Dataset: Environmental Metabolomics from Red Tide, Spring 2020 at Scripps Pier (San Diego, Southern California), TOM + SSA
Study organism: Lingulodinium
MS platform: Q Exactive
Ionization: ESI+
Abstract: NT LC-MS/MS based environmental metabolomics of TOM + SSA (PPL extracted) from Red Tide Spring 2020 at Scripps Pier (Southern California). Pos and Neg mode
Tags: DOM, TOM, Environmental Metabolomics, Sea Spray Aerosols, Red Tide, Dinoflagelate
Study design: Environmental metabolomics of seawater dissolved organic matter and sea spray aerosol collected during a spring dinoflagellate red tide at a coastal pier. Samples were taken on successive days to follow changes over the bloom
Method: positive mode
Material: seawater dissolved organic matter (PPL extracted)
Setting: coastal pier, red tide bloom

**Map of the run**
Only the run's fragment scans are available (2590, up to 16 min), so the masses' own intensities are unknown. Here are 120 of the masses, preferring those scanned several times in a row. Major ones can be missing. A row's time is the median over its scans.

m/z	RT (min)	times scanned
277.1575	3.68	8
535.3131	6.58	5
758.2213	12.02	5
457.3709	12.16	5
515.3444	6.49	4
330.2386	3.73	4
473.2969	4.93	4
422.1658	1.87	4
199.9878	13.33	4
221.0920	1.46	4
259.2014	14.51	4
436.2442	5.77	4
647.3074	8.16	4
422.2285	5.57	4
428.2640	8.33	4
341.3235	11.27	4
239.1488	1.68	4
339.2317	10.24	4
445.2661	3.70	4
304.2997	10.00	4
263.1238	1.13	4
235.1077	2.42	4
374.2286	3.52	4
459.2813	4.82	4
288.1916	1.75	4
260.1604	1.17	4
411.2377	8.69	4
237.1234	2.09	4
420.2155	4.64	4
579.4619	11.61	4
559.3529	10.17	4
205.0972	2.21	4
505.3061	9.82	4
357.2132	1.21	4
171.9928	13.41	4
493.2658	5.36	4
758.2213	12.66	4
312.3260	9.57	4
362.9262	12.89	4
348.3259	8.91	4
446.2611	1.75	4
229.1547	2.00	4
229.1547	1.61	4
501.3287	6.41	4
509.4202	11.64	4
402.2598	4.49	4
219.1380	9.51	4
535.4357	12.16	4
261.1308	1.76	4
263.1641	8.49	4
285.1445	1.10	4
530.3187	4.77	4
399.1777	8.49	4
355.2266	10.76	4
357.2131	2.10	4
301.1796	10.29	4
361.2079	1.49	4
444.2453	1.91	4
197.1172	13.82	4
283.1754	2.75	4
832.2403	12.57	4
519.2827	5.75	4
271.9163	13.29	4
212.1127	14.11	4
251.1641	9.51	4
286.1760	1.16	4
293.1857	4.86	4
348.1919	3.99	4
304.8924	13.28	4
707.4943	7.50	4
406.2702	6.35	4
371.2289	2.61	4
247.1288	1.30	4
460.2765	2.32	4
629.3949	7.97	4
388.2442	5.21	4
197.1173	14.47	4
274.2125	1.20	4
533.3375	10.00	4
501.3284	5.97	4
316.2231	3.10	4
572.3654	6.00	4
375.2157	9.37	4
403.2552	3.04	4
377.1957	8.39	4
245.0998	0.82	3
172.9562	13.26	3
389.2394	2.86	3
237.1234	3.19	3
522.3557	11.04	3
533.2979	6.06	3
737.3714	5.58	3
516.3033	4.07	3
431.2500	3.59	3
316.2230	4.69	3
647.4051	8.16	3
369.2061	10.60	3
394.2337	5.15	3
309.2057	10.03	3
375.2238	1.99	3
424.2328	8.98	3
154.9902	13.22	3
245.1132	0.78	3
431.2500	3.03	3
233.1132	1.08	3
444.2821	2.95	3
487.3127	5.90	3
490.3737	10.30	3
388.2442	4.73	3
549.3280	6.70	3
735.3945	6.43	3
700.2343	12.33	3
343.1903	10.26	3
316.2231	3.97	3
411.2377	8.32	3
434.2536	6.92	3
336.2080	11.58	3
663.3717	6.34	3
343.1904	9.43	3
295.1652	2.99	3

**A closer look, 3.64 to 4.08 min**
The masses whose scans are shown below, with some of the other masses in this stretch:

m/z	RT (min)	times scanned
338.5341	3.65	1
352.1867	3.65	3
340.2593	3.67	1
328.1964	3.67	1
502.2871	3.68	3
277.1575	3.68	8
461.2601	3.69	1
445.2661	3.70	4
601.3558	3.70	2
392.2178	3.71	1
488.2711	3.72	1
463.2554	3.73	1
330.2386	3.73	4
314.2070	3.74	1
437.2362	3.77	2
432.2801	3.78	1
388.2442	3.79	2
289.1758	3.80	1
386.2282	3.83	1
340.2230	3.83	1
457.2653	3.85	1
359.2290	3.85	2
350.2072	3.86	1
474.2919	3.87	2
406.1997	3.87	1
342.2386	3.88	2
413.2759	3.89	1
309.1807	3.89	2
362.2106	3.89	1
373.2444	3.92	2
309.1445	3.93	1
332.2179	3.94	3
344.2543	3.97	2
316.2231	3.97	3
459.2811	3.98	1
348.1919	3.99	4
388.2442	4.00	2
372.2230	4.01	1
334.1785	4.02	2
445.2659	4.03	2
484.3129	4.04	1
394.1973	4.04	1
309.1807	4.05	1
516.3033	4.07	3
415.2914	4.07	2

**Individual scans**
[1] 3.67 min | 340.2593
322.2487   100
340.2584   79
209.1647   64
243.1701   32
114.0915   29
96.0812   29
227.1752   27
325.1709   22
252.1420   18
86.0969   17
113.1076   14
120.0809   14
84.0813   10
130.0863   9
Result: [M+H]+ of C18H33N3O3; best candidate, uncertain: O=C1CCCCCNC(=O)CCCCCNC(=O)CCCCCN1. Estimated probability 0.70. Class: Lactams.
Peak formulas, by exact mass:
  340.2584 = C18H34N3O3+ (precursor)
  322.2487 = C18H32N3O2+ (H2O lost)
  243.1701 = C12H23N2O3+ (C6H11N lost)
  227.1752 = C12H23N2O2+ (C6H11NO lost)
  209.1647 = C12H21N2O+ (C6H13NO2 lost)
  130.0863 = C6H12NO2+
  114.0915 = C6H12NO+
  113.1076 = C6H13N2+
  96.0812 = C6H10N+
  86.0969 = C5H12N+
  84.0813 = C5H10N+
Possible structures for C18H33N3O3 [M+H]+ (probability):
  0.70 O=C1CCCCCNC(=O)CCCCCNC(=O)CCCCCN1
  0.30 other

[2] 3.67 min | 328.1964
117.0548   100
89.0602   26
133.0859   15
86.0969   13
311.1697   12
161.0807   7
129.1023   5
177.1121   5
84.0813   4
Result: Composition C13H30NO8+; not identified further. Estimated probability 0.99. Class: Carboxylic acids and derivatives.
Peak formulas, by exact mass:
  311.1697 = C13H27O8+ (NH3 lost)
  177.1121 = C8H17O4+ (C5H13NO4 lost)
  161.0807 = C7H13O4+
  133.0859 = C6H13O3+ (C7H17NO5 lost)
  117.0548 = C5H9O3+
  89.0602 = C4H9O2+

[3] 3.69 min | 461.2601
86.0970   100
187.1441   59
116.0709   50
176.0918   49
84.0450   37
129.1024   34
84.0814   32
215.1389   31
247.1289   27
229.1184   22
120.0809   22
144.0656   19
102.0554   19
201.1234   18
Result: Tentative composition C20H37N4O8+. Estimated probability 0.61.
Peak formulas, by exact mass:
  247.1289 = C10H19N2O5+
  229.1184 = C10H17N2O4+
  215.1389 = C10H19N2O3+
  201.1234 = C9H17N2O3+
  187.1441 = C9H19N2O2+
  176.0918 = C7H14NO4+
  144.0656 = C6H10NO3+
  116.0709 = C5H10NO2+
  102.0554 = C4H8NO2+
  86.0970 = C5H12N+
  84.0814 = C5H10N+
  84.0450 = C4H6NO+

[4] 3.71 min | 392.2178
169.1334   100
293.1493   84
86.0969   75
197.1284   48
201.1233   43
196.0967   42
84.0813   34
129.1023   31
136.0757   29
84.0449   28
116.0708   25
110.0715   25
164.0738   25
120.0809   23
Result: Tentatively Ile-Pro-Tyr, CCC(C)C(N)C(=O)N1CCCC1C(=O)NC(Cc1ccc(O)cc1)C(=O)O or a related isomer (C20H29N3O5, [M+H]+). A better scan would help confirm this. Estimated probability 0.51.
Peak formulas, by exact mass:
  293.1493 = C15H21N2O4+ (C5H9NO lost)
  201.1233 = C9H17N2O3+ (C11H13NO2 lost)
  197.1284 = C10H17N2O2+ (C10H13NO3 lost)
  196.0967 = C10H14NO3+ (C10H16N2O2 lost)
  169.1334 = C9H17N2O+
  136.0757 = C8H10NO+
  116.0708 = C5H10NO2+
  110.0715 = C5H8N3+
  86.0969 = C5H12N+
  84.0813 = C5H10N+
  84.0449 = C4H6NO+
Possible structures for C20H29N3O5 [M+H]+ (probability):
  0.15 Ile-Pro-Tyr, CCC(C)C(N)C(=O)N1CCCC1C(=O)NC(Cc1ccc(O)cc1)C(=O)O
  0.15 Leu-Pro-Tyr, CC(C)CC(N)C(=O)N1CCCC1C(=O)NC(Cc1ccc(O)cc1)C(=O)O
  0.70 other

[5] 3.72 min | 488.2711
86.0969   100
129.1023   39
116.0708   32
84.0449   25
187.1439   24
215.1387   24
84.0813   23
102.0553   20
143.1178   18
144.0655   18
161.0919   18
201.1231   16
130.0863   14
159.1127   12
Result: Tentative composition C21H38N5O8+. This spectrum alone may not be enough to confirm it. Estimated probability 0.58.
Peak formulas, by exact mass:
  215.1387 = C10H19N2O3+
  201.1231 = C9H17N2O3+
  187.1439 = C9H19N2O2+
  161.0919 = C6H13N2O3+
  159.1127 = C7H15N2O2+
  144.0655 = C6H10NO3+
  143.1178 = C7H15N2O+
  130.0863 = C6H12NO2+
  116.0708 = C5H10NO2+
  102.0553 = C4H8NO2+
  86.0969 = C5H12N+
  84.0813 = C5H10N+
  84.0449 = C4H6NO+

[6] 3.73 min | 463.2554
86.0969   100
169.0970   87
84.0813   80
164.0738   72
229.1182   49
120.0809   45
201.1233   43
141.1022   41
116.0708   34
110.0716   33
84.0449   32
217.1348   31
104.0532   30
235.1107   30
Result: Fragments with one fitting formula: 169.0970 C8H13N2O2+, 141.1022 C7H13N2O+, 116.0708 C5H10NO2+, 110.0716 C5H8N3+, 86.0969 C5H12N+, 84.0813 C5H10N+, 84.0449 C4H6NO+. No formula scored well. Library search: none.

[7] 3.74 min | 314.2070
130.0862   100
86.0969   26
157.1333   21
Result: C15H28N3O4+; most likely C15H27N3O4 as [M+H]+. No structure assigned. Estimated probability 0.99.
Peak formulas, by exact mass:
  157.1333 = C8H17N2O+ (C7H11NO3 lost)
  130.0862 = C6H12NO2+ (C9H16N2O2 lost)
  86.0969 = C5H12N+

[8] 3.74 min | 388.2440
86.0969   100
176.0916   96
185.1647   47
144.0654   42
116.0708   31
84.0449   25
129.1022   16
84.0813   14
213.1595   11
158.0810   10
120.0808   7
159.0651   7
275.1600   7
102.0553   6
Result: C18H34N3O6+; most likely C18H33N3O6 as [M+H]+. No structure assigned. Estimated probability 0.98. Class: Polypeptides.
Peak formulas, by exact mass:
  275.1600 = C12H23N2O5+ (C6H11NO lost)
  213.1595 = C11H21N2O2+ (C7H13NO4 lost)
  185.1647 = C10H21N2O+
  176.0916 = C7H14NO4+
  159.0651 = C7H11O4+
  158.0810 = C7H12NO3+
  144.0654 = C6H10NO3+
  116.0708 = C5H10NO2+
  102.0553 = C4H8NO2+
  86.0969 = C5H12N+
  84.0813 = C5H10N+
  84.0449 = C4H6NO+

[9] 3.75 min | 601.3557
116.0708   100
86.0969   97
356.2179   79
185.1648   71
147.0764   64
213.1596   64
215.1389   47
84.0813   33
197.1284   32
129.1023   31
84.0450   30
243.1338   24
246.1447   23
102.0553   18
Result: C27H49N6O9+; most likely C27H48N6O9 as [M+H]+. No structure assigned. Estimated probability 0.99.
Peak formulas, by exact mass:
  356.2179 = C17H30N3O5+
  246.1447 = C10H20N3O4+
  243.1338 = C11H19N2O4+
  215.1389 = C10H19N2O3+
  213.1596 = C11H21N2O2+
  197.1284 = C10H17N2O2+
  185.1648 = C10H21N2O+
  147.0764 = C5H11N2O3+
  116.0708 = C5H10NO2+
  102.0553 = C4H8NO2+
  86.0969 = C5H12N+
  84.0813 = C5H10N+
  84.0450 = C4H6NO+

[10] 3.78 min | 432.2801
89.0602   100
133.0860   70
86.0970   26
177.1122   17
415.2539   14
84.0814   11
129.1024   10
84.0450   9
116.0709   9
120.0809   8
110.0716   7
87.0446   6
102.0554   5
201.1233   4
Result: Composition C18H42NO10+; not identified further. Estimated probability 1.00. Class: Organooxygen compounds.
Peak formulas, by exact mass:
  415.2539 = C18H39O10+ (NH3 lost)
  177.1122 = C8H17O4+
  133.0860 = C6H13O3+
  89.0602 = C4H9O2+
  87.0446 = C4H7O2+

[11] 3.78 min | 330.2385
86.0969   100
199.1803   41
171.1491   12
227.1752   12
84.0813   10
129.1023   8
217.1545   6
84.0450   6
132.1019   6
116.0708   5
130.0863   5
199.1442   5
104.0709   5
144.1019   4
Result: C16H32N3O4+; most likely C16H31N3O4 as [M+H]+. No structure assigned. Estimated probability 0.96.
Peak formulas, by exact mass:
  227.1752 = C12H23N2O2+ (C4H9NO2 lost)
  217.1545 = C10H21N2O3+ (C6H11NO lost)
  199.1803 = C11H23N2O+ (C5H9NO3 lost)
  199.1442 = C10H19N2O2+ (C6H13NO2 lost)
  171.1491 = C9H19N2O+ (C7H13NO3 lost)
  144.1019 = C7H14NO2+ (C9H18N2O2 lost)
  132.1019 = C6H14NO2+ (C10H18N2O2 lost)
  130.0863 = C6H12NO2+
  116.0708 = C5H10NO2+
  104.0709 = C4H10NO2+
  86.0969 = C5H12N+
  84.0813 = C5H10N+
  84.0450 = C4H6NO+

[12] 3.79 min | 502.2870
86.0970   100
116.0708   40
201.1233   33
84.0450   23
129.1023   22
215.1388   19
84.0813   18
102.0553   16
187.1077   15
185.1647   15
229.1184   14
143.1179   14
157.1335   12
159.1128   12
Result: Tentative composition C22H40N5O8+. This spectrum alone may not be enough to confirm it. Estimated probability 0.70.
Peak formulas, by exact mass:
  229.1184 = C10H17N2O4+
  215.1388 = C10H19N2O3+
  201.1233 = C9H17N2O3+
  187.1077 = C8H15N2O3+
  185.1647 = C10H21N2O+
  159.1128 = C7H15N2O2+
  157.1335 = C8H17N2O+
  143.1179 = C7H15N2O+
  116.0708 = C5H10NO2+
  102.0553 = C4H8NO2+
  86.0970 = C5H12N+
  84.0813 = C5H10N+
  84.0450 = C4H6NO+

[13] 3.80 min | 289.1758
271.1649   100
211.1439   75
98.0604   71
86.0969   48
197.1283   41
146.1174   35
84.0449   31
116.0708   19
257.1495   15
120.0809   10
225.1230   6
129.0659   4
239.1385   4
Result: C13H25N2O5+; most likely C13H24N2O5 as [M+H]+. No structure assigned. Estimated probability 0.99. Class: Carboxylic acids and derivatives.
Peak formulas, by exact mass:
  271.1649 = C13H23N2O4+ (H2O lost)
  257.1495 = C12H21N2O4+ (CH4O lost)
  239.1385 = C12H19N2O3+
  225.1230 = C11H17N2O3+
  211.1439 = C11H19N2O2+ (C2H6O3 lost)
  197.1283 = C10H17N2O2+ (C3H8O3 lost)
  146.1174 = C7H16NO2+ (C6H9NO3 lost)
  129.0659 = C5H9N2O2+ (C8H16O3 lost)
  116.0708 = C5H10NO2+ (C8H15NO3 lost)
  98.0604 = C5H8NO+ (C8H17NO4 lost)
  86.0969 = C5H12N+
  84.0449 = C4H6NO+
Possible structures for C13H24N2O5 [M+H]+ (probability):
  0.13 COC(=O)CCC(N)C(=O)NC(CC(C)C)C(=O)OC (in silico)
  0.87 other

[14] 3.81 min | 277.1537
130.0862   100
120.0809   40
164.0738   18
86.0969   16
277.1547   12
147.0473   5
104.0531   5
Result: C15H21N2O3+; most likely C15H20N2O3 as [M+H]+. No structure assigned. Estimated probability 0.96. Class: Carboxylic acids and derivatives.
Peak formulas, by exact mass:
  277.1547 = C15H21N2O3+ (precursor)
  130.0862 = C6H12NO2+ (C9H9NO lost)
  86.0969 = C5H12N+ (C10H9NO3 lost)
Possible structures for C15H20N2O3 [M+H]+ (probability):
  0.14 COC(=O)C1CCCN1C(=O)C(N)Cc1ccccc1 (in silico)
  0.86 other

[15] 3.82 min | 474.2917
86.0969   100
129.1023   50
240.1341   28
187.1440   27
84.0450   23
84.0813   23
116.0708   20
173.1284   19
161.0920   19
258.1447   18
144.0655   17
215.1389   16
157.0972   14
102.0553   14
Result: Tentative composition C21H40N5O7+. This spectrum alone may not be enough to confirm it. Estimated probability 0.70.
Peak formulas, by exact mass:
  258.1447 = C11H20N3O4+
  240.1341 = C11H18N3O3+
  215.1389 = C10H19N2O3+
  187.1440 = C9H19N2O2+
  173.1284 = C8H17N2O2+
  161.0920 = C6H13N2O3+
  157.0972 = C7H13N2O2+
  144.0655 = C6H10NO3+
  116.0708 = C5H10NO2+
  102.0553 = C4H8NO2+
  86.0969 = C5H12N+
  84.0813 = C5H10N+
  84.0450 = C4H6NO+

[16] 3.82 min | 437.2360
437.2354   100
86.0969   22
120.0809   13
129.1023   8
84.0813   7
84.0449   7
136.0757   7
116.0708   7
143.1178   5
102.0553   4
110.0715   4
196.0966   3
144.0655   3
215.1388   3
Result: Fragments with one fitting formula: 144.0655 C6H10NO3+, 143.1178 C7H15N2O+, 136.0757 C8H10NO+, 116.0708 C5H10NO2+, 110.0715 C5H8N3+, 102.0553 C4H8NO2+, 86.0969 C5H12N+. No formula scored well. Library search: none.

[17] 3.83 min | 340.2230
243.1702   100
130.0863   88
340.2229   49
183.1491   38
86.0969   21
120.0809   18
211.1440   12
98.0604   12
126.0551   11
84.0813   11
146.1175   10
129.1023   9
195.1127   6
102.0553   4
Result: C17H30N3O4+; most likely C17H29N3O4 as [M+H]+. No structure assigned. Estimated probability 0.99.
Peak formulas, by exact mass:
  340.2229 = C17H30N3O4+ (precursor)
  243.1702 = C12H23N2O3+ (C5H7NO lost)
  211.1440 = C11H19N2O2+ (C6H11NO2 lost)
  195.1127 = C10H15N2O2+ (C7H15NO2 lost)
  183.1491 = C10H19N2O+ (C7H11NO3 lost)
  146.1175 = C7H16NO2+ (C10H14N2O2 lost)
  130.0863 = C6H12NO2+
  126.0551 = C6H8NO2+
  102.0553 = C4H8NO2+
  98.0604 = C5H8NO+
  86.0969 = C5H12N+
  84.0813 = C5H10N+
Possible structures for C17H29N3O4 [M+H]+ (probability):
  0.12 CCC(C)C(NC(=O)C1CCCN1C(=O)C1CCCN1)C(=O)OC (in silico)
  0.88 other

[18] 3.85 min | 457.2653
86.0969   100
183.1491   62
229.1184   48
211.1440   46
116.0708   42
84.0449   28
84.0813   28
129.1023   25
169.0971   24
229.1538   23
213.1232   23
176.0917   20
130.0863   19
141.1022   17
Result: Tentative composition C21H37N4O7+. A better scan would help confirm this. Estimated probability 0.80.
Peak formulas, by exact mass:
  229.1184 = C10H17N2O4+
  213.1232 = C10H17N2O3+
  211.1440 = C11H19N2O2+
  183.1491 = C10H19N2O+
  176.0917 = C7H14NO4+
  169.0971 = C8H13N2O2+
  141.1022 = C7H13N2O+
  130.0863 = C6H12NO2+
  116.0708 = C5H10NO2+
  86.0969 = C5H12N+
  84.0813 = C5H10N+
  84.0449 = C4H6NO+

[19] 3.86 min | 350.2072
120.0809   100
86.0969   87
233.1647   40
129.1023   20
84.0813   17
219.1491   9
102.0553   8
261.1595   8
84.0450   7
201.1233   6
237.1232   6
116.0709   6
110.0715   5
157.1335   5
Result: Tentatively Phe-Ile-Ala, CCC(C)C(NC(=O)C(N)Cc1ccccc1)C(=O)NC(C)C(=O)O or a related isomer (C18H27N3O4, [M+H]+). Estimated probability 0.51. Class: Polypeptides.
Peak formulas, by exact mass:
  261.1595 = C15H21N2O2+ (C3H7NO2 lost)
  237.1232 = C12H17N2O3+ (C6H11NO lost)
  233.1647 = C14H21N2O+ (C4H7NO3 lost)
  219.1491 = C13H19N2O+ (C5H9NO3 lost)
  201.1233 = C9H17N2O3+ (C9H11NO lost)
  157.1335 = C8H17N2O+ (C10H11NO3 lost)
  116.0709 = C5H10NO2+
  110.0715 = C5H8N3+
  102.0553 = C4H8NO2+
  86.0969 = C5H12N+
  84.0813 = C5H10N+
  84.0450 = C4H6NO+
Possible structures for C18H27N3O4 [M+H]+ (probability):
  0.06 Phe-Ile-Ala, CCC(C)C(NC(=O)C(N)Cc1ccccc1)C(=O)NC(C)C(=O)O
  0.06 Leu-Phe-Ala, CC(C)CC(N)C(=O)NC(Cc1ccccc1)C(=O)NC(C)C(=O)O
  0.04 Ile-Phe-Ala, CCC(C)C(N)C(=O)NC(Cc1ccccc1)C(=O)NC(C)C(=O)O
  0.03 Phe-Ala-Ile, CCC(C)C(NC(=O)C(C)NC(=O)C(N)Cc1ccccc1)C(=O)O
  0.81 other

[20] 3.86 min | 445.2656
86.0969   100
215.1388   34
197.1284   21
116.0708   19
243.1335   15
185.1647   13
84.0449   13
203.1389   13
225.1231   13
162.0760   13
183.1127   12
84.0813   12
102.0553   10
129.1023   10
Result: C20H37N4O7+; most likely C20H36N4O7 as [M+H]+. No structure assigned. Estimated probability 0.81.
Peak formulas, by exact mass:
  243.1335 = C11H19N2O4+
  225.1231 = C11H17N2O3+
  215.1388 = C10H19N2O3+
  203.1389 = C9H19N2O3+
  197.1284 = C10H17N2O2+
  185.1647 = C10H21N2O+
  183.1127 = C9H15N2O2+
  162.0760 = C6H12NO4+
  116.0708 = C5H10NO2+
  102.0553 = C4H8NO2+
  86.0969 = C5H12N+
  84.0813 = C5H10N+
  84.0449 = C4H6NO+

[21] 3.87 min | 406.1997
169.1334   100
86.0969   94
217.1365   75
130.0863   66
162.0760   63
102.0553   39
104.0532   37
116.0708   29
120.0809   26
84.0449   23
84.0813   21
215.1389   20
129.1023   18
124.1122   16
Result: Fragments with one fitting formula: 169.1334 C9H17N2O+, 162.0760 C6H12NO4+, 130.0863 C6H12NO2+, 124.1122 C8H14N+, 116.0708 C5H10NO2+, 102.0553 C4H8NO2+, 86.0969 C5H12N+. No formula scored well. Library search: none.

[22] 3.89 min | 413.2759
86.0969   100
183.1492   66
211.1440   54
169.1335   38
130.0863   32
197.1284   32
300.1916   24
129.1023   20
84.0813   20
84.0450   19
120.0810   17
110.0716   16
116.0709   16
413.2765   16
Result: C20H37N4O5+; most likely C20H36N4O5 as [M+H]+. No structure assigned. Estimated probability 0.96.
Peak formulas, by exact mass:
  413.2765 = C20H37N4O5+ (precursor)
  300.1916 = C14H26N3O4+ (C6H11NO lost)
  211.1440 = C11H19N2O2+
  197.1284 = C10H17N2O2+
  183.1492 = C10H19N2O+
  169.1335 = C9H17N2O+
  130.0863 = C6H12NO2+
  116.0709 = C5H10NO2+
  110.0716 = C5H8N3+
  86.0969 = C5H12N+
  84.0813 = C5H10N+
  84.0450 = C4H6NO+

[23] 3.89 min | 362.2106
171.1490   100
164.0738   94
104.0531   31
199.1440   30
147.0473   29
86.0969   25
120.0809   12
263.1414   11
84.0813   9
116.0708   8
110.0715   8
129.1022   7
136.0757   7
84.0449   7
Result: C16H32N3O4S+; most likely C16H31N3O4S as [M+H]+. No structure assigned. Estimated probability 0.99.
Peak formulas, by exact mass:
  199.1440 = C10H19N2O2+ (C6H13NO2S lost)
  171.1490 = C9H19N2O+ (C7H13NO3S lost)
  164.0738 = C6H14NO2S+ (C10H18N2O2 lost)
  147.0473 = C6H11O2S+
  136.0757 = C8H10NO+
  116.0708 = C5H10NO2+
  110.0715 = C5H8N3+
  104.0531 = C4H10NS+
  86.0969 = C5H12N+
  84.0813 = C5H10N+
  84.0449 = C4H6NO+

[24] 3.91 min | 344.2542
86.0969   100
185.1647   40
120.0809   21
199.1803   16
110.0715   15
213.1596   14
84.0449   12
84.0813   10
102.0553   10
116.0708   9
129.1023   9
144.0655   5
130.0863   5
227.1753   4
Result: C17H34N3O4+; most likely C17H33N3O4 as [M+H]+. No structure assigned. Estimated probability 0.92. Class: Polypeptides.
Peak formulas, by exact mass:
  227.1753 = C12H23N2O2+ (C5H11NO2 lost)
  213.1596 = C11H21N2O2+ (C6H13NO2 lost)
  199.1803 = C11H23N2O+ (C6H11NO3 lost)
  185.1647 = C10H21N2O+ (C7H13NO3 lost)
  144.0655 = C6H10NO3+
  130.0863 = C6H12NO2+
  116.0708 = C5H10NO2+
  110.0715 = C5H8N3+
  102.0553 = C4H8NO2+
  86.0969 = C5H12N+
  84.0813 = C5H10N+
  84.0449 = C4H6NO+

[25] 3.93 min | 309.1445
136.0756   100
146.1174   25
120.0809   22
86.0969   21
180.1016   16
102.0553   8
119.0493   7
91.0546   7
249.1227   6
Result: C15H21N2O5+; most likely C15H20N2O5 as [M+H]+. No structure assigned. Estimated probability 0.98. Class: Carboxylic acids and derivatives.
Peak formulas, by exact mass:
  249.1227 = C13H17N2O3+ (C2H4O2 lost)
  180.1016 = C10H14NO2+ (C5H7NO3 lost)
  146.1174 = C7H16NO2+ (C8H5NO3 lost)
  136.0756 = C8H10NO+ (C7H11NO4 lost)
  119.0493 = C8H7O+ (C7H14N2O4 lost)
  102.0553 = C4H8NO2+
  91.0546 = C7H7+
  86.0969 = C5H12N+
Possible structures for C15H20N2O5 [M+H]+ (probability):
  0.10 COC(=O)CC(N)C(=O)NC(Cc1ccccc1)C(=O)OC
  0.90 other

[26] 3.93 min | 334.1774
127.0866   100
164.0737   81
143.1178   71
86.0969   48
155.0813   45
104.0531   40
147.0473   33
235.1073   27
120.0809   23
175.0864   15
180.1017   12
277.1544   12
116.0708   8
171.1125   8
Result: Tentative composition C17H24N3O4+. Estimated probability 0.68.
Peak formulas, by exact mass:
  277.1544 = C15H21N2O3+ (C2H3NO lost)
  235.1073 = C12H15N2O3+ (C5H9NO lost)
  180.1017 = C10H14NO2+ (C7H10N2O2 lost)
  175.0864 = C10H11N2O+ (C7H13NO3 lost)
  171.1125 = C8H15N2O2+ (C9H9NO2 lost)
  155.0813 = C7H11N2O2+ (C10H13NO2 lost)
  143.1178 = C7H15N2O+ (C10H9NO3 lost)
  127.0866 = C6H11N2O+
  116.0708 = C5H10NO2+
  86.0969 = C5H12N+
Possible structures for C17H23N3O4 [M+H]+ (probability):
  0.12 COC(=O)C(Cc1ccccc1)NC(=O)C1CCCN1C(=O)CN (in silico)
  0.88 other

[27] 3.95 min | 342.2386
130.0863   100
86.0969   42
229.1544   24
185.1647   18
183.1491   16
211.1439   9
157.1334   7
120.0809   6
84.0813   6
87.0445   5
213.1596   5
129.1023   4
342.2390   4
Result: Tentatively Leu-Ile-Pro, CCC(C)C(NC(=O)C(N)CC(C)C)C(=O)N1CCCC1C(=O)O or a related isomer (C17H31N3O4, [M+H]+). Estimated probability 0.51. Class: Carboxylic acids and derivatives.
Peak formulas, by exact mass:
  342.2390 = C17H32N3O4+ (precursor)
  229.1544 = C11H21N2O3+ (C6H11NO lost)
  213.1596 = C11H21N2O2+ (C6H11NO2 lost)
  211.1439 = C11H19N2O2+ (C6H13NO2 lost)
  185.1647 = C10H21N2O+ (C7H11NO3 lost)
  183.1491 = C10H19N2O+ (C7H13NO3 lost)
  157.1334 = C8H17N2O+ (C9H15NO3 lost)
  130.0863 = C6H12NO2+
  87.0445 = C4H7O2+
  86.0969 = C5H12N+
  84.0813 = C5H10N+

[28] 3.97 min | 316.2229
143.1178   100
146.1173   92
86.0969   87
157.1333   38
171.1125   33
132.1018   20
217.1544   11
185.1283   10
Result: C15H30N3O4+; most likely C15H29N3O4 as [M+H]+. No structure assigned. Estimated probability 0.98.
Peak formulas, by exact mass:
  217.1544 = C10H21N2O3+ (C5H9NO lost)
  185.1283 = C9H17N2O2+ (C6H13NO2 lost)
  171.1125 = C8H15N2O2+ (C7H15NO2 lost)
  157.1333 = C8H17N2O+ (C7H13NO3 lost)
  146.1173 = C7H16NO2+ (C8H14N2O2 lost)
  143.1178 = C7H15N2O+ (C8H15NO3 lost)
  132.1018 = C6H14NO2+ (C9H16N2O2 lost)
  86.0969 = C5H12N+

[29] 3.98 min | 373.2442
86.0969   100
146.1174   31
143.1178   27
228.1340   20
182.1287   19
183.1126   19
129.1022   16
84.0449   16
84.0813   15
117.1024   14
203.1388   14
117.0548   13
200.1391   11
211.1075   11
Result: C17H33N4O5+; most likely C17H32N4O5 as [M+H]+. No structure assigned. Estimated probability 0.92.
Peak formulas, by exact mass:
  228.1340 = C10H18N3O3+ (C7H15NO2 lost)
  211.1075 = C10H15N2O3+ (C7H18N2O2 lost)
  203.1388 = C9H19N2O3+ (C8H14N2O2 lost)
  200.1391 = C9H18N3O2+ (C8H15NO3 lost)
  183.1126 = C9H15N2O2+ (C8H18N2O3 lost)
  182.1287 = C9H16N3O+ (C8H17NO4 lost)
  146.1174 = C7H16NO2+
  143.1178 = C7H15N2O+
  117.1024 = C5H13N2O+
  117.0548 = C5H9O3+
  86.0969 = C5H12N+
  84.0813 = C5H10N+
  84.0449 = C4H6NO+

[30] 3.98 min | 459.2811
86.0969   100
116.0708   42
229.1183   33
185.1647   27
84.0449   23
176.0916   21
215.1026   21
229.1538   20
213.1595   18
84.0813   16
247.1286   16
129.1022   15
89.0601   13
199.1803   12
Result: Tentative composition C21H39N4O7+. Estimated probability 0.54.
Peak formulas, by exact mass:
  247.1286 = C10H19N2O5+
  229.1183 = C10H17N2O4+
  215.1026 = C9H15N2O4+
  213.1595 = C11H21N2O2+
  199.1803 = C11H23N2O+
  185.1647 = C10H21N2O+
  176.0916 = C7H14NO4+
  116.0708 = C5H10NO2+
  89.0601 = C4H9O2+
  86.0969 = C5H12N+
  84.0813 = C5H10N+
  84.0449 = C4H6NO+

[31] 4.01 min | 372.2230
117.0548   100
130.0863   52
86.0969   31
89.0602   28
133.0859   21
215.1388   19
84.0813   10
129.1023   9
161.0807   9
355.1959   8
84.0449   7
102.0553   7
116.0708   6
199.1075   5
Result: Composition C15H34NO9+; not identified further. Estimated probability 0.99. Class: Carboxylic acids and derivatives.
Peak formulas, by exact mass:
  355.1959 = C15H31O9+ (NH3 lost)
  161.0807 = C7H13O4+
  133.0859 = C6H13O3+
  117.0548 = C5H9O3+
  89.0602 = C4H9O2+

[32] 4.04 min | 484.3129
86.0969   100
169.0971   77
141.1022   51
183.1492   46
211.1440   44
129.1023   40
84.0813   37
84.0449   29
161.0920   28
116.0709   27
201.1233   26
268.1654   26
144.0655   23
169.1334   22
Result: Tentative composition C23H42N5O6+. Another ion of the same compound would help confirm this. Estimated probability 0.81.
Peak formulas, by exact mass:
  268.1654 = C13H22N3O3+
  211.1440 = C11H19N2O2+
  201.1233 = C9H17N2O3+
  183.1492 = C10H19N2O+
  169.1334 = C9H17N2O+
  169.0971 = C8H13N2O2+
  161.0920 = C6H13N2O3+
  144.0655 = C6H10NO3+
  141.1022 = C7H13N2O+
  116.0709 = C5H10NO2+
  86.0969 = C5H12N+
  84.0813 = C5H10N+
  84.0449 = C4H6NO+

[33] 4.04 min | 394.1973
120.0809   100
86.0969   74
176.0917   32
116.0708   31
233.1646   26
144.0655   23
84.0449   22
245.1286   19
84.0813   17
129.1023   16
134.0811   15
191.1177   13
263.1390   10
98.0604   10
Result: C19H28N3O6+; most likely C19H27N3O6 as [M+H]+. No structure assigned. Estimated probability 0.94.
Peak formulas, by exact mass:
  263.1390 = C14H19N2O3+ (C5H9NO3 lost)
  245.1286 = C14H17N2O2+ (C5H11NO4 lost)
  233.1646 = C14H21N2O+ (C5H7NO5 lost)
  191.1177 = C11H15N2O+
  176.0917 = C7H14NO4+
  144.0655 = C6H10NO3+
  134.0811 = C5H12NO3+
  116.0708 = C5H10NO2+
  98.0604 = C5H8NO+
  86.0969 = C5H12N+
  84.0813 = C5H10N+
  84.0449 = C4H6NO+

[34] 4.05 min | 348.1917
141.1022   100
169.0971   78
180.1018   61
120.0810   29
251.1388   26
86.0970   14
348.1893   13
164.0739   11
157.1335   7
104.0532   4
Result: C18H26N3O4+; most likely C18H25N3O4 as [M+H]+. No structure assigned. Estimated probability 0.92. Class: Carboxylic acids and derivatives.
Peak formulas, by exact mass:
  348.1893 = C18H26N3O4+ (precursor)
  251.1388 = C13H19N2O3+ (C5H7NO lost)
  180.1018 = C10H14NO2+ (C8H12N2O2 lost)
  169.0971 = C8H13N2O2+ (C10H13NO2 lost)
  157.1335 = C8H17N2O+ (C10H9NO3 lost)
  141.1022 = C7H13N2O+
  86.0970 = C5H12N+
Possible structures for C18H25N3O4 [M+H]+ (probability):
  0.19 COC(=O)C(Cc1ccccc1)NC(=O)C(C)NC(=O)C1CCCN1 (in silico)
  0.81 other

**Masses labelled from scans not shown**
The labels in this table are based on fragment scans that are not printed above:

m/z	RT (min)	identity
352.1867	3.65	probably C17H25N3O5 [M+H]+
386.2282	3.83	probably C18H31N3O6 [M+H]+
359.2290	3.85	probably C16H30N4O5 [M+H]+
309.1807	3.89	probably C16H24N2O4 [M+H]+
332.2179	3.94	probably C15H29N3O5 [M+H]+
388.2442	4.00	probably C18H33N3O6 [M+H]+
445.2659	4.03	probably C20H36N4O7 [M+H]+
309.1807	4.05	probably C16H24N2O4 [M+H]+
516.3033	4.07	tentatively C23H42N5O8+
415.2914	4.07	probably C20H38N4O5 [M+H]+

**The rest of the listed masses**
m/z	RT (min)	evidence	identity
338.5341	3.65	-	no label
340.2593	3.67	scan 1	tentatively O=C1CCCCCNC(=O)CCCCCNC(=O)CCCCCN1, C18H33N3O3 [M+H]+, usually a lab contaminant
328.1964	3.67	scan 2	C13H30NO8+
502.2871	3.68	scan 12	tentatively C22H40N5O8+
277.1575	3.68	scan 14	probably C15H20N2O3 [M+H]+
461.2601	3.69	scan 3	tentatively C20H37N4O8+
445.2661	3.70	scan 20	probably C20H36N4O7 [M+H]+
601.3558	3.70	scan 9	probably C27H48N6O9 [M+H]+
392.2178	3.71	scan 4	tentatively Ile-Pro-Tyr or an isomer, C20H29N3O5 [M+H]+
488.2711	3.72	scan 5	tentatively C21H38N5O8+
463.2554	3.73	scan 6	no label
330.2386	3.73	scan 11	probably C16H31N3O4 [M+H]+
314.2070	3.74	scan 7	probably C15H27N3O4 [M+H]+
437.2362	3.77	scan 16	no label
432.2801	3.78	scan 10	C18H42NO10+, in a PEG-type series, so probably a contaminant
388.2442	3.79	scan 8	probably C18H33N3O6 [M+H]+
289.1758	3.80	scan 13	probably C13H24N2O5 [M+H]+
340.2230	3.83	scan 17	probably C17H29N3O4 [M+H]+
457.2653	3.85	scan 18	tentatively C21H37N4O7+
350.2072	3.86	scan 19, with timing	tentatively Phe-Ile-Ala or an isomer, C18H27N3O4 [M+H]+, though it may just be [M+H-2H2O]+ of the molecule that gives 386.2282 (C18H31N3O6)
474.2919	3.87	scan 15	tentatively C21H40N5O7+
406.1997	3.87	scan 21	no label
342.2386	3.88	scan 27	tentatively Leu-Ile-Pro or an isomer, C17H31N3O4 [M+H]+
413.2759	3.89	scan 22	probably C20H36N4O5 [M+H]+
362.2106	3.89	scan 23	probably C16H31N3O4S [M+H]+
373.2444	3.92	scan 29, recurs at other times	probably C17H32N4O5 [M+H]+ (perhaps background, or a peak's tail)
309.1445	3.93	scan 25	probably C15H20N2O5 [M+H]+
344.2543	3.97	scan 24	probably C17H33N3O4 [M+H]+
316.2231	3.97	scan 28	probably C15H29N3O4 [M+H]+
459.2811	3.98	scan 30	tentatively C21H39N4O7+
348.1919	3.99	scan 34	probably C18H25N3O4 [M+H]+
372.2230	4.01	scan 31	C15H34NO9+
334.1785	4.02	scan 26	tentatively C17H24N3O4+
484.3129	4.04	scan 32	tentatively C23H42N5O6+
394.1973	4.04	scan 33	probably C19H27N3O6 [M+H]+